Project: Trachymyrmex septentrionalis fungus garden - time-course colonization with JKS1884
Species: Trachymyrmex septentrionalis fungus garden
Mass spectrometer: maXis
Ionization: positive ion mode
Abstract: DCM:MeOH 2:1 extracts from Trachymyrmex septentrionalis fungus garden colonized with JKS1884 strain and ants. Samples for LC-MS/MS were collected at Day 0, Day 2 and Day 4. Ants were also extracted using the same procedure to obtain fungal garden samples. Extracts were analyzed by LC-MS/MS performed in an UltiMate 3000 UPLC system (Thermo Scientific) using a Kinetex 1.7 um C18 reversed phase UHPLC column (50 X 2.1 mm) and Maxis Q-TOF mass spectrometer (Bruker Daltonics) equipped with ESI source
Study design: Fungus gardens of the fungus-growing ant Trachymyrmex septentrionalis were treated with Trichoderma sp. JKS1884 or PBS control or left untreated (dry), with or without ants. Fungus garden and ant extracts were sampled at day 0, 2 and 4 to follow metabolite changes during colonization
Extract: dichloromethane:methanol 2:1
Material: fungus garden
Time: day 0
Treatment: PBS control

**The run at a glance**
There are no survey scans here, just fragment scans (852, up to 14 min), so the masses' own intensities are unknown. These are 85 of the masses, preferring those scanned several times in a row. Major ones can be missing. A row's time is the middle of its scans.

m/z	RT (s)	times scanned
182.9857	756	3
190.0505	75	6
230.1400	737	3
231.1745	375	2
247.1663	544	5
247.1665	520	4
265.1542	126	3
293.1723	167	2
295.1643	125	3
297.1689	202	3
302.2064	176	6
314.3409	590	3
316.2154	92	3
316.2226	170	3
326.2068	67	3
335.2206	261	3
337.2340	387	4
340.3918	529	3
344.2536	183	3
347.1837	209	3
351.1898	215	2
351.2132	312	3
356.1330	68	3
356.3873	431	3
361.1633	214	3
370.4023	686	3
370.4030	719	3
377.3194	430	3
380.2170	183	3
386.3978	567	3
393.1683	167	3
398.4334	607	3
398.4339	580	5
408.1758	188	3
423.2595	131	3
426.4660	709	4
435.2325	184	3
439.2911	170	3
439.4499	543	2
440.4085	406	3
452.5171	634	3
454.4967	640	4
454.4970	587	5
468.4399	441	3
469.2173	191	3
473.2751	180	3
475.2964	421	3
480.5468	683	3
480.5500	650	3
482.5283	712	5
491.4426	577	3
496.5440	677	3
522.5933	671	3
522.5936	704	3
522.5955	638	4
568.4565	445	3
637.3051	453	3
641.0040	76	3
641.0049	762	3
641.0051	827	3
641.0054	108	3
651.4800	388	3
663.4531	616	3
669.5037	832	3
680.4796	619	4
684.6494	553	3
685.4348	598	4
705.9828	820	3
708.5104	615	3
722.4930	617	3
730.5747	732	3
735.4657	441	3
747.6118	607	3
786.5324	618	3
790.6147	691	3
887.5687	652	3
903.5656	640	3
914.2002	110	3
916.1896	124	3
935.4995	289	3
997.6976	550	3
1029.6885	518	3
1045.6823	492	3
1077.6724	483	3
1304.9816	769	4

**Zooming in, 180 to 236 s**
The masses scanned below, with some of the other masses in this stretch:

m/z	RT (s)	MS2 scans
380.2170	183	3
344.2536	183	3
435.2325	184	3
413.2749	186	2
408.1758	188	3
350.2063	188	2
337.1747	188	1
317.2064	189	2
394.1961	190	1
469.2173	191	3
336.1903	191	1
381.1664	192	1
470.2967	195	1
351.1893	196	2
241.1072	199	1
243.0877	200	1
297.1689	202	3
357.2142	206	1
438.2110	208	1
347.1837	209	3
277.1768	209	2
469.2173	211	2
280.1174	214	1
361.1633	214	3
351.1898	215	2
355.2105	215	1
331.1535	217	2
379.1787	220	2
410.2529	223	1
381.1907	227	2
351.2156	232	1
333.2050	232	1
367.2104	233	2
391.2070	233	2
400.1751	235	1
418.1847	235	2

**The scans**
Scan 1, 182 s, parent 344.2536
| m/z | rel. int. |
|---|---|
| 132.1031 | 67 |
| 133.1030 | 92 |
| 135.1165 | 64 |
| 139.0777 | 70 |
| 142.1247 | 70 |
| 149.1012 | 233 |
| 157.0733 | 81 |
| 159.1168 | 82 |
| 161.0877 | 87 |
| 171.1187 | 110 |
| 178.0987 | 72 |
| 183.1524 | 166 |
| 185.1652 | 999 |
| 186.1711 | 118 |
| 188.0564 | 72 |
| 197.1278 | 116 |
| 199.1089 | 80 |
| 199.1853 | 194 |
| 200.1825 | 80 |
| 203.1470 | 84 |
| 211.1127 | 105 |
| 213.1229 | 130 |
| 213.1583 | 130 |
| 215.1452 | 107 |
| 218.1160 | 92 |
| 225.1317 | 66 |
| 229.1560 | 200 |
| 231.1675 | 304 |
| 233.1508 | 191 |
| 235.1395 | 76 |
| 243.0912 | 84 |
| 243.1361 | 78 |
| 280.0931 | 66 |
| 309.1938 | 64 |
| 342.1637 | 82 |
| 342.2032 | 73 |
Likely formula C17H33N3O4 ([M+H]+, ion C17H34N3O4+). Confidence 0.79.
Possible structures for C17H33N3O4 [M+H]+ (probability):
20% Val-Ile-Ile, CCC(C)C(NC(=O)C(NC(=O)C(N)C(C)C)C(C)CC)C(=O)O
4% Ile-Val-Ile, CCC(C)C(N)C(=O)NC(C(=O)NC(C(=O)O)C(C)CC)C(C)C
76% other
Annotated peaks:
m/z 132.1031 C6H14NO2+
m/z 133.1030 C10H13+
m/z 135.1165 C10H15+
m/z 159.1168 C12H15+
m/z 171.1187 C13H15+
m/z 178.0987 C9H12N3O+
m/z 185.1652 C10H21N2O+ (loss of C7H13NO3)
m/z 199.1089 C9H15N2O3+ (loss of C8H19NO)
m/z 215.1452 C15H19O+
m/z 218.1160 C8H16N3O4+ (loss of C9H18)
m/z 229.1560 C11H21N2O3+ (loss of C6H13NO)
m/z 233.1508 C10H21N2O4+ (loss of C7H13N)
m/z 243.1361 C11H19N2O4+ (loss of C6H15N)

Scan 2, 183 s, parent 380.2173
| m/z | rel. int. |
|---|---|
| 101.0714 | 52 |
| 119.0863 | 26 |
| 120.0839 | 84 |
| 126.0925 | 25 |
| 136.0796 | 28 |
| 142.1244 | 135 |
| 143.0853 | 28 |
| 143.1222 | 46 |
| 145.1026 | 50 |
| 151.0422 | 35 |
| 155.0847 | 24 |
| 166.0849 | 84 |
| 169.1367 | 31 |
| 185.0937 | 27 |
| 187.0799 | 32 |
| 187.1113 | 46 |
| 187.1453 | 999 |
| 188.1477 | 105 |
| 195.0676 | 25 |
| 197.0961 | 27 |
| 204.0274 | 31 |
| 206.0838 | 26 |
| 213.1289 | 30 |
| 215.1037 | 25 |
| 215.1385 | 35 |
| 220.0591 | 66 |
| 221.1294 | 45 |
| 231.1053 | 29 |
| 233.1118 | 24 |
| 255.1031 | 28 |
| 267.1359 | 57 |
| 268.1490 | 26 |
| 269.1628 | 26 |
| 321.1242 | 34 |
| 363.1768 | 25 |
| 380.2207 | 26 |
Best ion formula, uncertain: C19H30N3O5+. Confidence 0.58.
Possible structures for C19H29N3O5 [M+H]+ (probability):
18% Thr-Leu-Phe, CC(C)CC(NC(=O)C(N)C(C)O)C(=O)NC(Cc1ccccc1)C(=O)O
9% Thr-Ile-Phe, CCC(C)C(NC(=O)C(N)C(C)O)C(=O)NC(Cc1ccccc1)C(=O)O
73% other
Annotated peaks:
m/z 101.0714 C4H9N2O+
m/z 142.1244 C8H16NO+
m/z 145.1026 C11H13+
m/z 187.1453 C9H19N2O2+ (loss of C10H11NO3)
m/z 221.1294 C12H17N2O2+ (loss of C7H13NO3)
m/z 267.1359 C13H19N2O4+ (loss of C6H11NO)
m/z 380.2207 C19H30N3O5+ (precursor)

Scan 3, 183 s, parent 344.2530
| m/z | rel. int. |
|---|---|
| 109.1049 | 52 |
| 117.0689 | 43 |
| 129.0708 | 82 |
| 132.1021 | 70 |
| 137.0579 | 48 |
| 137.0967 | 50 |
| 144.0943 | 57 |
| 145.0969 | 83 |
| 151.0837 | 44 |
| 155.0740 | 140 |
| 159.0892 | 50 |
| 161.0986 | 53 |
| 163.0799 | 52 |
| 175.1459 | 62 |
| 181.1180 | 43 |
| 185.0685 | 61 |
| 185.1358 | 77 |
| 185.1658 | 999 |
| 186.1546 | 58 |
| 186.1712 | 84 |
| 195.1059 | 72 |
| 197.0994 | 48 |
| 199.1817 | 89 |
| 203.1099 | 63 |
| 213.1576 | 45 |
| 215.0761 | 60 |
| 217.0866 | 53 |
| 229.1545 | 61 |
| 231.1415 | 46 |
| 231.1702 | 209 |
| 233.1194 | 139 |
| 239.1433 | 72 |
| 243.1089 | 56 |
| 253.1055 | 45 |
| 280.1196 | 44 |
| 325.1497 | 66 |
The ion is C17H34N3O4+. Confidence 0.91.
Possible structures for C17H33N3O4 [M+H]+ (probability):
9% Val-Ile-Ile, CCC(C)C(NC(=O)C(NC(=O)C(N)C(C)C)C(C)CC)C(=O)O
8% Ile-Val-Ile, CCC(C)C(N)C(=O)NC(C(=O)NC(C(=O)O)C(C)CC)C(C)C
4% Leu-Val-Leu, CC(C)CC(N)C(=O)NC(C(=O)NC(CC(C)C)C(=O)O)C(C)C
4% Ile-Val-Leu, CCC(C)C(N)C(=O)NC(C(=O)NC(CC(C)C)C(=O)O)C(C)C
4% Val-Ile-Leu, CCC(C)C(NC(=O)C(N)C(C)C)C(=O)NC(CC(C)C)C(=O)O
71% other
Annotated peaks:
m/z 129.0708 C10H9+
m/z 132.1021 C6H14NO2+
m/z 137.0967 C9H13O+
m/z 145.0969 C6H13N2O2+ (loss of C11H21NO2)
m/z 155.0740 C11H9N+•
m/z 175.1459 C8H19N2O2+ (loss of C9H15NO2)
m/z 181.1180 C6H17N2O4+ (loss of C11H17N)
m/z 185.1658 C10H21N2O+ (loss of C7H13NO3)
m/z 199.1817 C11H23N2O+ (loss of C6H11NO3)
m/z 229.1545 C11H21N2O3+ (loss of C6H13NO)
m/z 231.1702 C11H23N2O3+ (loss of C6H11NO)

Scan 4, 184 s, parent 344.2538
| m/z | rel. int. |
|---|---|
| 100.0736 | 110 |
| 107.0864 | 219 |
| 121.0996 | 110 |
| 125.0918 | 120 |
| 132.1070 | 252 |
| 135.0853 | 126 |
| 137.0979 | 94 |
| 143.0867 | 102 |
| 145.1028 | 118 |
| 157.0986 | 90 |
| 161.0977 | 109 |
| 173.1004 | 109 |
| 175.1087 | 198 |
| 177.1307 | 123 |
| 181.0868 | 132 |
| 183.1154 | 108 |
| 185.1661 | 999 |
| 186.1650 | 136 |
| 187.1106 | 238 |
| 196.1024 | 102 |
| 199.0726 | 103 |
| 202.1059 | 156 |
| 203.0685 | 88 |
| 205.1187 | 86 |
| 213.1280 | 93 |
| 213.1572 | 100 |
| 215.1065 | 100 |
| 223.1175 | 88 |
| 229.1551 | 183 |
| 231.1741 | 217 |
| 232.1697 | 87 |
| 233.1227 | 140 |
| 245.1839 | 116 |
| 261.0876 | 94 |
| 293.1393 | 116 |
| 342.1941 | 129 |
Best ion formula, uncertain: C17H34N3O4+. Confidence 0.58.
Possible structures for C17H33N3O4 [M+H]+ (probability):
4% Val-Ile-Leu, CCC(C)C(NC(=O)C(N)C(C)C)C(=O)NC(CC(C)C)C(=O)O
4% Ile-Val-Leu, CCC(C)C(N)C(=O)NC(C(=O)NC(CC(C)C)C(=O)O)C(C)C
3% Val-Ile-Ile, CCC(C)C(NC(=O)C(NC(=O)C(N)C(C)C)C(C)CC)C(=O)O
3% Val-Leu-Ile, CCC(C)C(NC(=O)C(CC(C)C)NC(=O)C(N)C(C)C)C(=O)O
86% other
Annotated peaks:
m/z 107.0864 C8H11+
m/z 143.0867 C11H11+
m/z 145.1028 C11H13+
m/z 157.0986 C7H13N2O2+ (loss of C10H21NO2)
m/z 161.0977 C11H13O+
m/z 175.1087 C7H15N2O3+ (loss of C10H19NO)
m/z 181.0868 C10H13O3+
m/z 185.1661 C10H21N2O+ (loss of C7H13NO3)
m/z 187.1106 C11H13N3+•
m/z 205.1187 C8H17N2O4+ (loss of C9H17N)
m/z 229.1551 C11H21N2O3+ (loss of C6H13NO)
m/z 232.1697 C15H22NO+

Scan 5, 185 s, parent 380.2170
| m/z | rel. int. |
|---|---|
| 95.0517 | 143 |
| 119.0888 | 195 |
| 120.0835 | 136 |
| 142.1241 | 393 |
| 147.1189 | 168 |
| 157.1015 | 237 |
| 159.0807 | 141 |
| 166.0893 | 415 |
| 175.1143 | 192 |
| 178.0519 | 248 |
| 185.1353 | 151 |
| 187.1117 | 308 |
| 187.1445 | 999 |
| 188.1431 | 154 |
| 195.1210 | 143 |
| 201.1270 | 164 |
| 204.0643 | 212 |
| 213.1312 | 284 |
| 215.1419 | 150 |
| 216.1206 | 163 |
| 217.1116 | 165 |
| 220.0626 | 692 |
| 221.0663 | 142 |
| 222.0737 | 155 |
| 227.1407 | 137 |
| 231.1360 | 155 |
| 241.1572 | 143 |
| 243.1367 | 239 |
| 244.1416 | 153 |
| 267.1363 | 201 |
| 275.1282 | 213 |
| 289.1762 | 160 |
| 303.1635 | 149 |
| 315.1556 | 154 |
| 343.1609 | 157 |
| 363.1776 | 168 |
Likely formula C19H29N3O5 ([M+H]+, ion C19H30N3O5+). A better scan would help confirm this. Confidence 0.76.
Possible structures for C19H29N3O5 [M+H]+ (probability):
15% Thr-Leu-Phe, CC(C)CC(NC(=O)C(N)C(C)O)C(=O)NC(Cc1ccccc1)C(=O)O
10% Thr-Ile-Phe, CCC(C)C(NC(=O)C(N)C(C)O)C(=O)NC(Cc1ccccc1)C(=O)O
75% other
Annotated peaks:
m/z 142.1241 C8H16NO+
m/z 157.1015 C12H13+
m/z 159.0807 C11H11O+
m/z 178.0519 C9H8NO3+
m/z 187.1445 C9H19N2O2+ (loss of C10H11NO3)
m/z 188.1431 C13H18N+ (loss of C6H12N2O5)
m/z 201.1270 C12H15N3+•
m/z 215.1419 C13H17N3+•
m/z 217.1116 C13H15NO2+•
m/z 220.0626 C11H10NO4+ (loss of C8H20N2O)
m/z 227.1407 C11H19N2O3+ (loss of C8H11NO2)
m/z 231.1360 C10H19N2O4+ (loss of C9H11NO)
m/z 241.1572 C12H21N2O3+ (loss of C7H9NO2)
m/z 243.1367 C11H19N2O4+ (loss of C8H11NO)
m/z 267.1363 C13H19N2O4+ (loss of C6H11NO)
m/z 275.1282 C16H19O4+ (loss of C3H11N3O)
m/z 289.1762 C13H25N2O5+ (loss of C6H5N)

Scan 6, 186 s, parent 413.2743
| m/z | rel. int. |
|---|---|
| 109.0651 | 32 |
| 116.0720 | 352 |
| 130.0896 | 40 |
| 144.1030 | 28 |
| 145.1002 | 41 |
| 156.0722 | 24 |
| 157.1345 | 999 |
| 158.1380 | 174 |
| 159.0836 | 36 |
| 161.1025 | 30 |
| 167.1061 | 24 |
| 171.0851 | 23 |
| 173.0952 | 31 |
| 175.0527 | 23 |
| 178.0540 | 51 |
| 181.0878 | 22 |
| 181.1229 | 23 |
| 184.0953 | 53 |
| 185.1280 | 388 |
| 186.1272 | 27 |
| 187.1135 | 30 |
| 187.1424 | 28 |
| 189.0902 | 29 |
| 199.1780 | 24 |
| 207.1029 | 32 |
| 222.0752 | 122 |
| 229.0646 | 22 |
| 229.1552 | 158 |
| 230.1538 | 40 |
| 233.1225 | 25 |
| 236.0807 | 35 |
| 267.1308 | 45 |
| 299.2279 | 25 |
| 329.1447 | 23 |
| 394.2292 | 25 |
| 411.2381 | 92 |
Likely formula C20H36N4O5 ([M+H]+, ion C20H37N4O5+). Confidence 0.94. Class: Polypeptides.
Possible structures for C20H36N4O5 [M+H]+ (probability):
4% CCC(C)C(NC(=O)C(C)N)C(=O)NC(CC(C)C)C(=O)N1CCCC1C(=O)O (in silico)
3% CC(C)CC(NC(=O)C(C)N)C(=O)NC(CC(C)C)C(=O)N1CCCC1C(=O)O (in silico)
3% CCC(C)C(NC(=O)C(C)N)C(=O)NC(C(=O)N1CCCC1C(=O)O)C(C)CC (in silico)
3% CCC(C)C(NC(=O)C(CC(C)C)NC(=O)C(C)N)C(=O)N1CCCC1C(=O)O (in silico)
87% other
Annotated peaks:
m/z 116.0720 C5H10NO2+
m/z 157.1345 C8H17N2O+
m/z 222.0752 C9H10N4O3+•
m/z 229.1552 C11H21N2O3+ (loss of C9H16N2O2)

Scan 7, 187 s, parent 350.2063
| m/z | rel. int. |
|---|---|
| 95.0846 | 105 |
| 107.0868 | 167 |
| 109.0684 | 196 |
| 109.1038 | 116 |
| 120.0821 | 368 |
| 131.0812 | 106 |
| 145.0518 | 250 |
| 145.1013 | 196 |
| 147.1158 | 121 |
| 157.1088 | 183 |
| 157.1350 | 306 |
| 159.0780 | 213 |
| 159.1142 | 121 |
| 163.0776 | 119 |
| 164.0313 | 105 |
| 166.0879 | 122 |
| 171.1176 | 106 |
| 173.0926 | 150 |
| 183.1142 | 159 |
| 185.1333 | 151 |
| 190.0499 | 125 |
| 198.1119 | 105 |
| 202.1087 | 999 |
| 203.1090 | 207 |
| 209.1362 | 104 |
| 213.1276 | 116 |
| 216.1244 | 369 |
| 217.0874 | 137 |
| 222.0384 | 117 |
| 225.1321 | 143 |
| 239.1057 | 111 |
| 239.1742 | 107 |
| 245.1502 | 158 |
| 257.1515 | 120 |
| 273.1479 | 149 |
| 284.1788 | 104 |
Best ion formula, uncertain: C18H28N3O4+. A better scan would help confirm this. Confidence 0.73.
Possible structures for C18H27N3O4 [M+H]+ (probability):
9% Ala-Phe-Leu, CC(C)CC(NC(=O)C(Cc1ccccc1)NC(=O)C(C)N)C(=O)O
5% Ala-Phe-Ile, CCC(C)C(NC(=O)C(Cc1ccccc1)NC(=O)C(C)N)C(=O)O
86% other
Annotated peaks:
m/z 107.0868 C8H11+
m/z 120.0821 C8H10N+
m/z 131.0812 C5H11N2O2+
m/z 145.1013 C11H13+
m/z 157.1350 C8H17N2O+ (loss of C10H11NO3)
m/z 159.0780 C6H11N2O3+ (loss of C12H17NO)
m/z 159.1142 C7H15N2O2+ (loss of C11H13NO2)
m/z 166.0879 C9H12NO2+ (loss of C9H16N2O2)
m/z 171.1176 C13H15+ (loss of C5H13N3O4)
m/z 173.0926 C7H13N2O3+ (loss of C11H15NO)
m/z 183.1142 C9H15N2O2+ (loss of C9H13NO2)
m/z 185.1333 C14H17+ (loss of C4H11N3O4)
m/z 190.0499 C10H8NO3+ (loss of C8H20N2O)
m/z 202.1087 C9H16NO4+ (loss of C9H12N2)
m/z 203.1090 C13H15O2+ (loss of C5H13N3O2)
m/z 213.1276 C15H17O+ (loss of C3H11N3O3)
m/z 216.1244 C10H18NO4+ (loss of C8H10N2)
m/z 217.0874 C13H13O3+ (loss of C5H15N3O)
m/z 245.1502 C11H21N2O4+ (loss of C7H7N)
m/z 257.1515 C12H21N2O4+ (loss of C6H7N)
m/z 273.1479 C15H19N3O2+•
m/z 284.1788 C17H22N3O+

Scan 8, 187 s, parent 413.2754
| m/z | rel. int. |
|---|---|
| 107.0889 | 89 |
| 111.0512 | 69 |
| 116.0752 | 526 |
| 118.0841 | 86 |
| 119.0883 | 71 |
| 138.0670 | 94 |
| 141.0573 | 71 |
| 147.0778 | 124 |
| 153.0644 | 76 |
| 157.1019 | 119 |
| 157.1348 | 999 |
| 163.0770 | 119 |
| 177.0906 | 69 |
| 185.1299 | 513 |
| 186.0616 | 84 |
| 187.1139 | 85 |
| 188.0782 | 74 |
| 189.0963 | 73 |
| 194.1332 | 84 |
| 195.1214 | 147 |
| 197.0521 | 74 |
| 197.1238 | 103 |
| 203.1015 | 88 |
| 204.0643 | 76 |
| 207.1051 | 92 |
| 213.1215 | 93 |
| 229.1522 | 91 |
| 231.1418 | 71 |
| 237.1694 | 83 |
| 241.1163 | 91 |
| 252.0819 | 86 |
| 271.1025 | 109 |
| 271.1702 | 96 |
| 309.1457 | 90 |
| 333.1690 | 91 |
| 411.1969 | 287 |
Best ion formula, uncertain: C20H37N4O5+. Confidence 0.58.
Annotated peaks:
m/z 138.0670 C6H8N3O+
m/z 147.0778 C5H11N2O3+
m/z 157.1019 C12H13+
m/z 157.1348 C8H17N2O+
m/z 163.0770 C10H11O2+
m/z 185.1299 C9H17N2O2+
m/z 187.1139 C13H15O+
m/z 213.1215 C5H17N4O5+
m/z 271.1702 C18H23O2+

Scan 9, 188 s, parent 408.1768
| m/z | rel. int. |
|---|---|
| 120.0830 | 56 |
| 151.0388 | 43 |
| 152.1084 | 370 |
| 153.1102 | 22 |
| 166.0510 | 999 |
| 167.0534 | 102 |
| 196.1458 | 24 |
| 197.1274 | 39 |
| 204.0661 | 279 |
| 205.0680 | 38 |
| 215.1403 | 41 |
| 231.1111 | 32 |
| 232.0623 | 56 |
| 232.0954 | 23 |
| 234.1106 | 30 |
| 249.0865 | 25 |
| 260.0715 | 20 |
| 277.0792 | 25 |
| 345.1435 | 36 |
Best ion formula, uncertain: C19H26N3O7+. Confidence 0.60.
Annotated peaks:
m/z 152.1084 C9H14NO+
m/z 166.0510 C8H8NO3+
m/z 204.0661 C11H10NO3+
m/z 215.1403 C10H19N2O3+ (loss of C9H7NO4)
m/z 232.0623 C12H10NO4+ (loss of C7H16N2O3)

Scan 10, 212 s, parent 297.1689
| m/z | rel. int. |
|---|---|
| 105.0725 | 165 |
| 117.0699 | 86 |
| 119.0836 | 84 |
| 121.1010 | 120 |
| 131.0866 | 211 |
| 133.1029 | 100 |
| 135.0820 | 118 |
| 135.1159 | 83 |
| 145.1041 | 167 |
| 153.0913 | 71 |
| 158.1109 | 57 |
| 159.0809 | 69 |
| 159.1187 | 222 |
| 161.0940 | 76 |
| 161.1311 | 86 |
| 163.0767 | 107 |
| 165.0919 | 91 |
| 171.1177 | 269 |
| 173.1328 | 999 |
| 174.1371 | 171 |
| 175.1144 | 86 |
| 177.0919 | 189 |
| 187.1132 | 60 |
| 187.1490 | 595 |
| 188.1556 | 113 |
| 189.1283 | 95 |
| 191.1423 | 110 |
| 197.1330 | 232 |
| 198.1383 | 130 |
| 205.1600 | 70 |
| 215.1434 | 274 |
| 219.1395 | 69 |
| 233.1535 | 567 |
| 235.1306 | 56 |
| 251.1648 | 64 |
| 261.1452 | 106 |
Likely formula C16H24O5 ([M+H]+, ion C16H25O5+). Confidence 0.96.
Possible structures for C16H24O5 [M+H]+ (probability):
7% Asperolide C, CC1(C(=O)O)CCCC2(C)C3CC(=O)OC3(CO)CCC12
4% C=C1C(O)CC2C(C)(C(=O)O)CCCC2(C)C1CC(=O)O
89% other
Annotated peaks:
m/z 117.0699 C9H9+ (loss of C7H16O5)
m/z 121.1010 C9H13+ (loss of C7H12O5)
m/z 131.0866 C10H11+ (loss of C6H14O5)
m/z 133.1029 C10H13+ (loss of C6H12O5)
m/z 135.0820 C9H11O+ (loss of C7H14O4)
m/z 153.0913 C9H13O2+ (loss of C7H12O3)
m/z 159.0809 C11H11O+
m/z 159.1187 C12H15+ (loss of C4H10O5)
m/z 163.0767 C10H11O2+ (loss of C6H14O3)
m/z 165.0919 C10H13O2+ (loss of C6H12O3)
m/z 171.1177 C13H15+
m/z 173.1328 C13H17+ (loss of C3H8O5)
m/z 177.0919 C11H13O2+ (loss of C5H12O3)
m/z 187.1132 C13H15O+
m/z 187.1490 C14H19+ (loss of C2H6O5)
m/z 189.1283 C13H17O+ (loss of C3H8O4)
m/z 197.1330 C15H17+
m/z 205.1600 C14H21O+ (loss of C2H4O4)
m/z 215.1434 C15H19O+
m/z 219.1395 C14H19O2+ (loss of C2H6O3)
m/z 233.1535 C15H21O2+ (loss of CH2O2 + H2O)
m/z 251.1648 C15H23O3+ (loss of CH2O2)

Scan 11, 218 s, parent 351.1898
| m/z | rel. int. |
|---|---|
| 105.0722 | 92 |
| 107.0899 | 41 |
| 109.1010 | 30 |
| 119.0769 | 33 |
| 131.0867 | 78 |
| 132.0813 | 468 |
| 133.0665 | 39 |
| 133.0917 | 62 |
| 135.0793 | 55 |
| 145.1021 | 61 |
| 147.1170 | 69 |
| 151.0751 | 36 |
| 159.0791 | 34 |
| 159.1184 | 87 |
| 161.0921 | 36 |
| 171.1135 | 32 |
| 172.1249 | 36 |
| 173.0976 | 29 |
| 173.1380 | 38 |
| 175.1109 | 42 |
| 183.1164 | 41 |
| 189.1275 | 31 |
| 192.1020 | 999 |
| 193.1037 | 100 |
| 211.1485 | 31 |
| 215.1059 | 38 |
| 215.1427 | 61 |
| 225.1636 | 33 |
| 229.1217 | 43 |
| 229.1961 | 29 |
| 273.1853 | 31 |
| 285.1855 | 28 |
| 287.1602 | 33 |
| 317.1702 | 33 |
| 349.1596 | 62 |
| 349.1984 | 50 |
Best ion formula, uncertain: C18H27N2O5+. Confidence 0.58.
Possible structures for C18H26N2O5 [M+H]+ (probability):
29% CC(C)CC(NC(=O)C(Cc1ccccc1)NCCC(=O)O)C(=O)O
71% other
Annotated peaks:
m/z 131.0867 C10H11+
m/z 132.0813 C9H10N+
m/z 145.1021 C11H13+
m/z 147.1170 C11H15+
m/z 159.1184 C12H15+ (loss of C6H12N2O5)
m/z 192.1020 C11H14NO2+ (loss of C7H13NO3)
m/z 215.1427 C15H19O+ (loss of C3H8N2O4)

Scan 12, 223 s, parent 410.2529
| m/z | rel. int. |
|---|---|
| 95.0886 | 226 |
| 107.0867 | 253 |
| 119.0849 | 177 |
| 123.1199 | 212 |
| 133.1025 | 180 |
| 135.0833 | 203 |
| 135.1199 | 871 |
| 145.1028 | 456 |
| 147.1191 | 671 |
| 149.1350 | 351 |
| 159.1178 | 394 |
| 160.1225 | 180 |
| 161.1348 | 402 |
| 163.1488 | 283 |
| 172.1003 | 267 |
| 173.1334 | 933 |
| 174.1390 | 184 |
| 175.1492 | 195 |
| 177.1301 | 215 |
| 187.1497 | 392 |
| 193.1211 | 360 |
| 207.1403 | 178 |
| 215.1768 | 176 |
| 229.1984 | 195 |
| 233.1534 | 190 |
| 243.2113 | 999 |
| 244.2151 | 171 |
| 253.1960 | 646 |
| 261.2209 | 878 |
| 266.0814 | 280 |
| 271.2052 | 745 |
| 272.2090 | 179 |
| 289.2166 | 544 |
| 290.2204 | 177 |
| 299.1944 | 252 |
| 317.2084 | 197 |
Best ion formula, uncertain: C22H36NO6+. Confidence 0.77.
Annotated peaks:
m/z 107.0867 C8H11+
m/z 133.1025 C10H13+
m/z 145.1028 C11H13+
m/z 159.1178 C12H15+
m/z 163.1488 C12H19+
m/z 173.1334 C13H17+
m/z 175.1492 C13H19+
m/z 187.1497 C14H19+
m/z 207.1403 C13H19O2+
m/z 233.1534 C15H21O2+ (loss of C7H15NO4)
m/z 243.2113 C18H27+ (loss of C4H9NO6)
m/z 253.1960 C19H25+
m/z 261.2209 C18H29O+ (loss of C4H7NO5)
m/z 266.0814 C13H14O6+•
m/z 271.2052 C19H27O+ (loss of C3H9NO5)
m/z 289.2166 C19H29O2+ (loss of C3H7NO4)

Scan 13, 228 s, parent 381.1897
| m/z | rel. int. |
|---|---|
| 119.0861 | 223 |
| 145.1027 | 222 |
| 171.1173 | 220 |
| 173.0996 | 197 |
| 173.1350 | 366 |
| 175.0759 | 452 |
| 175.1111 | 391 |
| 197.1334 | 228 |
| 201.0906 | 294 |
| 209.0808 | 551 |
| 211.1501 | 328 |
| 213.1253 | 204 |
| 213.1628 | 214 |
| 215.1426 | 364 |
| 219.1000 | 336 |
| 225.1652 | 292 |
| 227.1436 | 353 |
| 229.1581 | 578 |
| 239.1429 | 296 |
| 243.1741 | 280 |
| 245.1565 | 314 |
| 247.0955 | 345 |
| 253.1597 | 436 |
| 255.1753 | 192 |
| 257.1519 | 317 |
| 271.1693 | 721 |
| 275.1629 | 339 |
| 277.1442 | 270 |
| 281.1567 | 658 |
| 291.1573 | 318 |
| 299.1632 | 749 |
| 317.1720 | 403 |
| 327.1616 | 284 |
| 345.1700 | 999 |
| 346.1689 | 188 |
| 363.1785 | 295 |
Likely formula C20H28O7 ([M+H]+, ion C20H29O7+). A better scan would help confirm this. Confidence 0.76.
Annotated peaks:
m/z 119.0861 C9H11+
m/z 145.1027 C11H13+
m/z 171.1173 C13H15+
m/z 175.0759 C11H11O2+
m/z 197.1334 C15H17+ (loss of C5H12O7)
m/z 209.0808 C11H13O4+ (loss of C9H16O3)
m/z 211.1501 C16H19+ (loss of C4H10O7)
m/z 225.1652 C17H21+ (loss of C3H8O7)
m/z 227.1436 C16H19O+ (loss of C4H10O6)
m/z 239.1429 C17H19O+
m/z 243.1741 C17H23O+ (loss of C3H6O6)
m/z 245.1565 C16H21O2+ (loss of C4H8O5)
m/z 253.1597 C18H21O+
m/z 255.1753 C18H23O+ (loss of C2H6O6)
m/z 271.1693 C18H23O2+ (loss of C2H6O5)
m/z 277.1442 C16H21O4+ (loss of C4H8O3)
m/z 281.1567 C19H21O2+
m/z 327.1616 C20H23O4+ (loss of 3 H2O)
m/z 345.1700 C20H25O5+ (loss of 2 H2O)

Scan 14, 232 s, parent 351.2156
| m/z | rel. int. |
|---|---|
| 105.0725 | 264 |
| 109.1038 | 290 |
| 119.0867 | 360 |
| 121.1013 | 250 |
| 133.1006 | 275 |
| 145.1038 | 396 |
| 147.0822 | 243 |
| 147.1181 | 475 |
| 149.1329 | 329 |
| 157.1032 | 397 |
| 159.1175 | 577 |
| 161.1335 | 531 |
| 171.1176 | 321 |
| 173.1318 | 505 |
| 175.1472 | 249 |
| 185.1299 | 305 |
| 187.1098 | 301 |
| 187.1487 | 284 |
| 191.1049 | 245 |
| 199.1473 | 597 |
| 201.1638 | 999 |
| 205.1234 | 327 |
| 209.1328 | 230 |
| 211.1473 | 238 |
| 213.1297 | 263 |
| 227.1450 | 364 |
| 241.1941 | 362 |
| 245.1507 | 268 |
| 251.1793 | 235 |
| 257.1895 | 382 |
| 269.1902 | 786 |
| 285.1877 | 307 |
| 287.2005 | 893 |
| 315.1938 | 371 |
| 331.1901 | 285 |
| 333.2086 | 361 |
The ion is C20H31O5+. A better scan would help confirm this.

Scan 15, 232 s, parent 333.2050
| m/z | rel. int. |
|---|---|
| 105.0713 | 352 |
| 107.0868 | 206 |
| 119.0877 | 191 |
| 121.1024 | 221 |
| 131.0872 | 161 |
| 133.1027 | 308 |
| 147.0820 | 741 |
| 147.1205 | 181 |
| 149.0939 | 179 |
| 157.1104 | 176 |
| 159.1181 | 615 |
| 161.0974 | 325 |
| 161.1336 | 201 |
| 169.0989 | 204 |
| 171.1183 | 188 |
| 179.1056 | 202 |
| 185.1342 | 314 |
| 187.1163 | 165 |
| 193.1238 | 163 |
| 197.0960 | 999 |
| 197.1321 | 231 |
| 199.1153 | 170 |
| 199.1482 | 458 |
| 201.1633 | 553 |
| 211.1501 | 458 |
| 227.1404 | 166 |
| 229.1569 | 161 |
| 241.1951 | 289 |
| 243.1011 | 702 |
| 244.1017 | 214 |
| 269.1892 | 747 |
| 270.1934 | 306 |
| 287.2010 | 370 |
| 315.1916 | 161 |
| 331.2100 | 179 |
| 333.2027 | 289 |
Likely formula C20H28O4 ([M+H]+, ion C20H29O4+).

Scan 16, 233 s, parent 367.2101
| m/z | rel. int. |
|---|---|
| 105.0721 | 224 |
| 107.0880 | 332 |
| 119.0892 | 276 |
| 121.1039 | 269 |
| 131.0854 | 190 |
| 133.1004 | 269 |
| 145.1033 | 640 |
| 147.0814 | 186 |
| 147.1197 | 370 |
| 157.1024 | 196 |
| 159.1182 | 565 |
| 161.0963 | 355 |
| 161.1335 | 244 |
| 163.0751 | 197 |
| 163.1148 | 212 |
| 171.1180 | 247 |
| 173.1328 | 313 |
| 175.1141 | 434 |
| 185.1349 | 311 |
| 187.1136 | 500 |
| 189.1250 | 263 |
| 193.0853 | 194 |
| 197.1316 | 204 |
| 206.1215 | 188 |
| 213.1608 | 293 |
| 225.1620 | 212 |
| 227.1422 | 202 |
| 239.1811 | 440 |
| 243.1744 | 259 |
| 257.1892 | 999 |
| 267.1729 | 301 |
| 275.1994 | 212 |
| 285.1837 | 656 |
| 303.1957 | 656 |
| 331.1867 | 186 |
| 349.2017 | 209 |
The ion is C20H31O6+. A better scan would help confirm this.

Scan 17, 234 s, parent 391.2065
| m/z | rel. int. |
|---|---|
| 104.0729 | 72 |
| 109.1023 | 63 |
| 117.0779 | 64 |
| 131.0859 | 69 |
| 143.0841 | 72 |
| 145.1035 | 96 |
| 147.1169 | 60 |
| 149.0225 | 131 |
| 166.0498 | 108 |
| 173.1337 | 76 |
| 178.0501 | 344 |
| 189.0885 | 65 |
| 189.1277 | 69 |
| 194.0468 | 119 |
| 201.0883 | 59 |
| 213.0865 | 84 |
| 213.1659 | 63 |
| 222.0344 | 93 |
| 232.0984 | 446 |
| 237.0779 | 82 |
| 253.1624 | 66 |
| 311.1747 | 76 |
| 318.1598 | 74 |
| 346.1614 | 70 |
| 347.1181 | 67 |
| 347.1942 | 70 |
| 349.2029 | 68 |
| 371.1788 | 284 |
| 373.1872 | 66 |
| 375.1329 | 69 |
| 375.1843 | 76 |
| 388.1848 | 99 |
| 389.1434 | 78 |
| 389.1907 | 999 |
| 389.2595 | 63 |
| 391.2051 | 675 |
Fragments with one fitting formula: 173.1337 C13H17+, 147.1169 C11H15+, 131.0859 C10H11+, 109.1023 C8H13+.

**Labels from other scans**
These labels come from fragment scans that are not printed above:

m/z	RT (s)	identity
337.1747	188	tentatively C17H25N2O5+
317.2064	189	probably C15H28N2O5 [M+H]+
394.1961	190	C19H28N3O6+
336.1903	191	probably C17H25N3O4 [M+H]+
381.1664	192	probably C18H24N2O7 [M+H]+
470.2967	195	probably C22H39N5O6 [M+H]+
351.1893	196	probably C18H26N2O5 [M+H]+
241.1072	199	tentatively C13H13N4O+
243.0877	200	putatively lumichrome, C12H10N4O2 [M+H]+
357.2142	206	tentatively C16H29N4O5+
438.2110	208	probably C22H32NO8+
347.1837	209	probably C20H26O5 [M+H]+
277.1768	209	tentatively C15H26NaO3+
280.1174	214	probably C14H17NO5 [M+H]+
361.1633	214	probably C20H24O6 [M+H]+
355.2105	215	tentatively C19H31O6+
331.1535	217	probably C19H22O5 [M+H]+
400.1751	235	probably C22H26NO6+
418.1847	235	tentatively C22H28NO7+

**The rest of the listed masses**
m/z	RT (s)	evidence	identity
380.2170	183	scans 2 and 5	probably C19H29N3O5 [M+H]+
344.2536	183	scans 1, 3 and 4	probably C17H33N3O4 [M+H]+
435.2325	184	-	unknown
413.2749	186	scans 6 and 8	probably C20H36N4O5 [M+H]+
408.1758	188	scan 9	tentatively C19H26N3O7+
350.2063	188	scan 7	tentatively C18H28N3O4+
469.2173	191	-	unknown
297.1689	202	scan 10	probably C16H24O5 [M+H]+
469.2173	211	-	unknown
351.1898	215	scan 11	tentatively C18H27N2O5+
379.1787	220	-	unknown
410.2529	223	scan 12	tentatively C22H36NO6+
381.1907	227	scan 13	probably C20H28O7 [M+H]+
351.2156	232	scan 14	probably C20H31O5+
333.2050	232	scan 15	probably C20H28O4 [M+H]+
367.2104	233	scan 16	probably C20H31O6+
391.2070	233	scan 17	unknown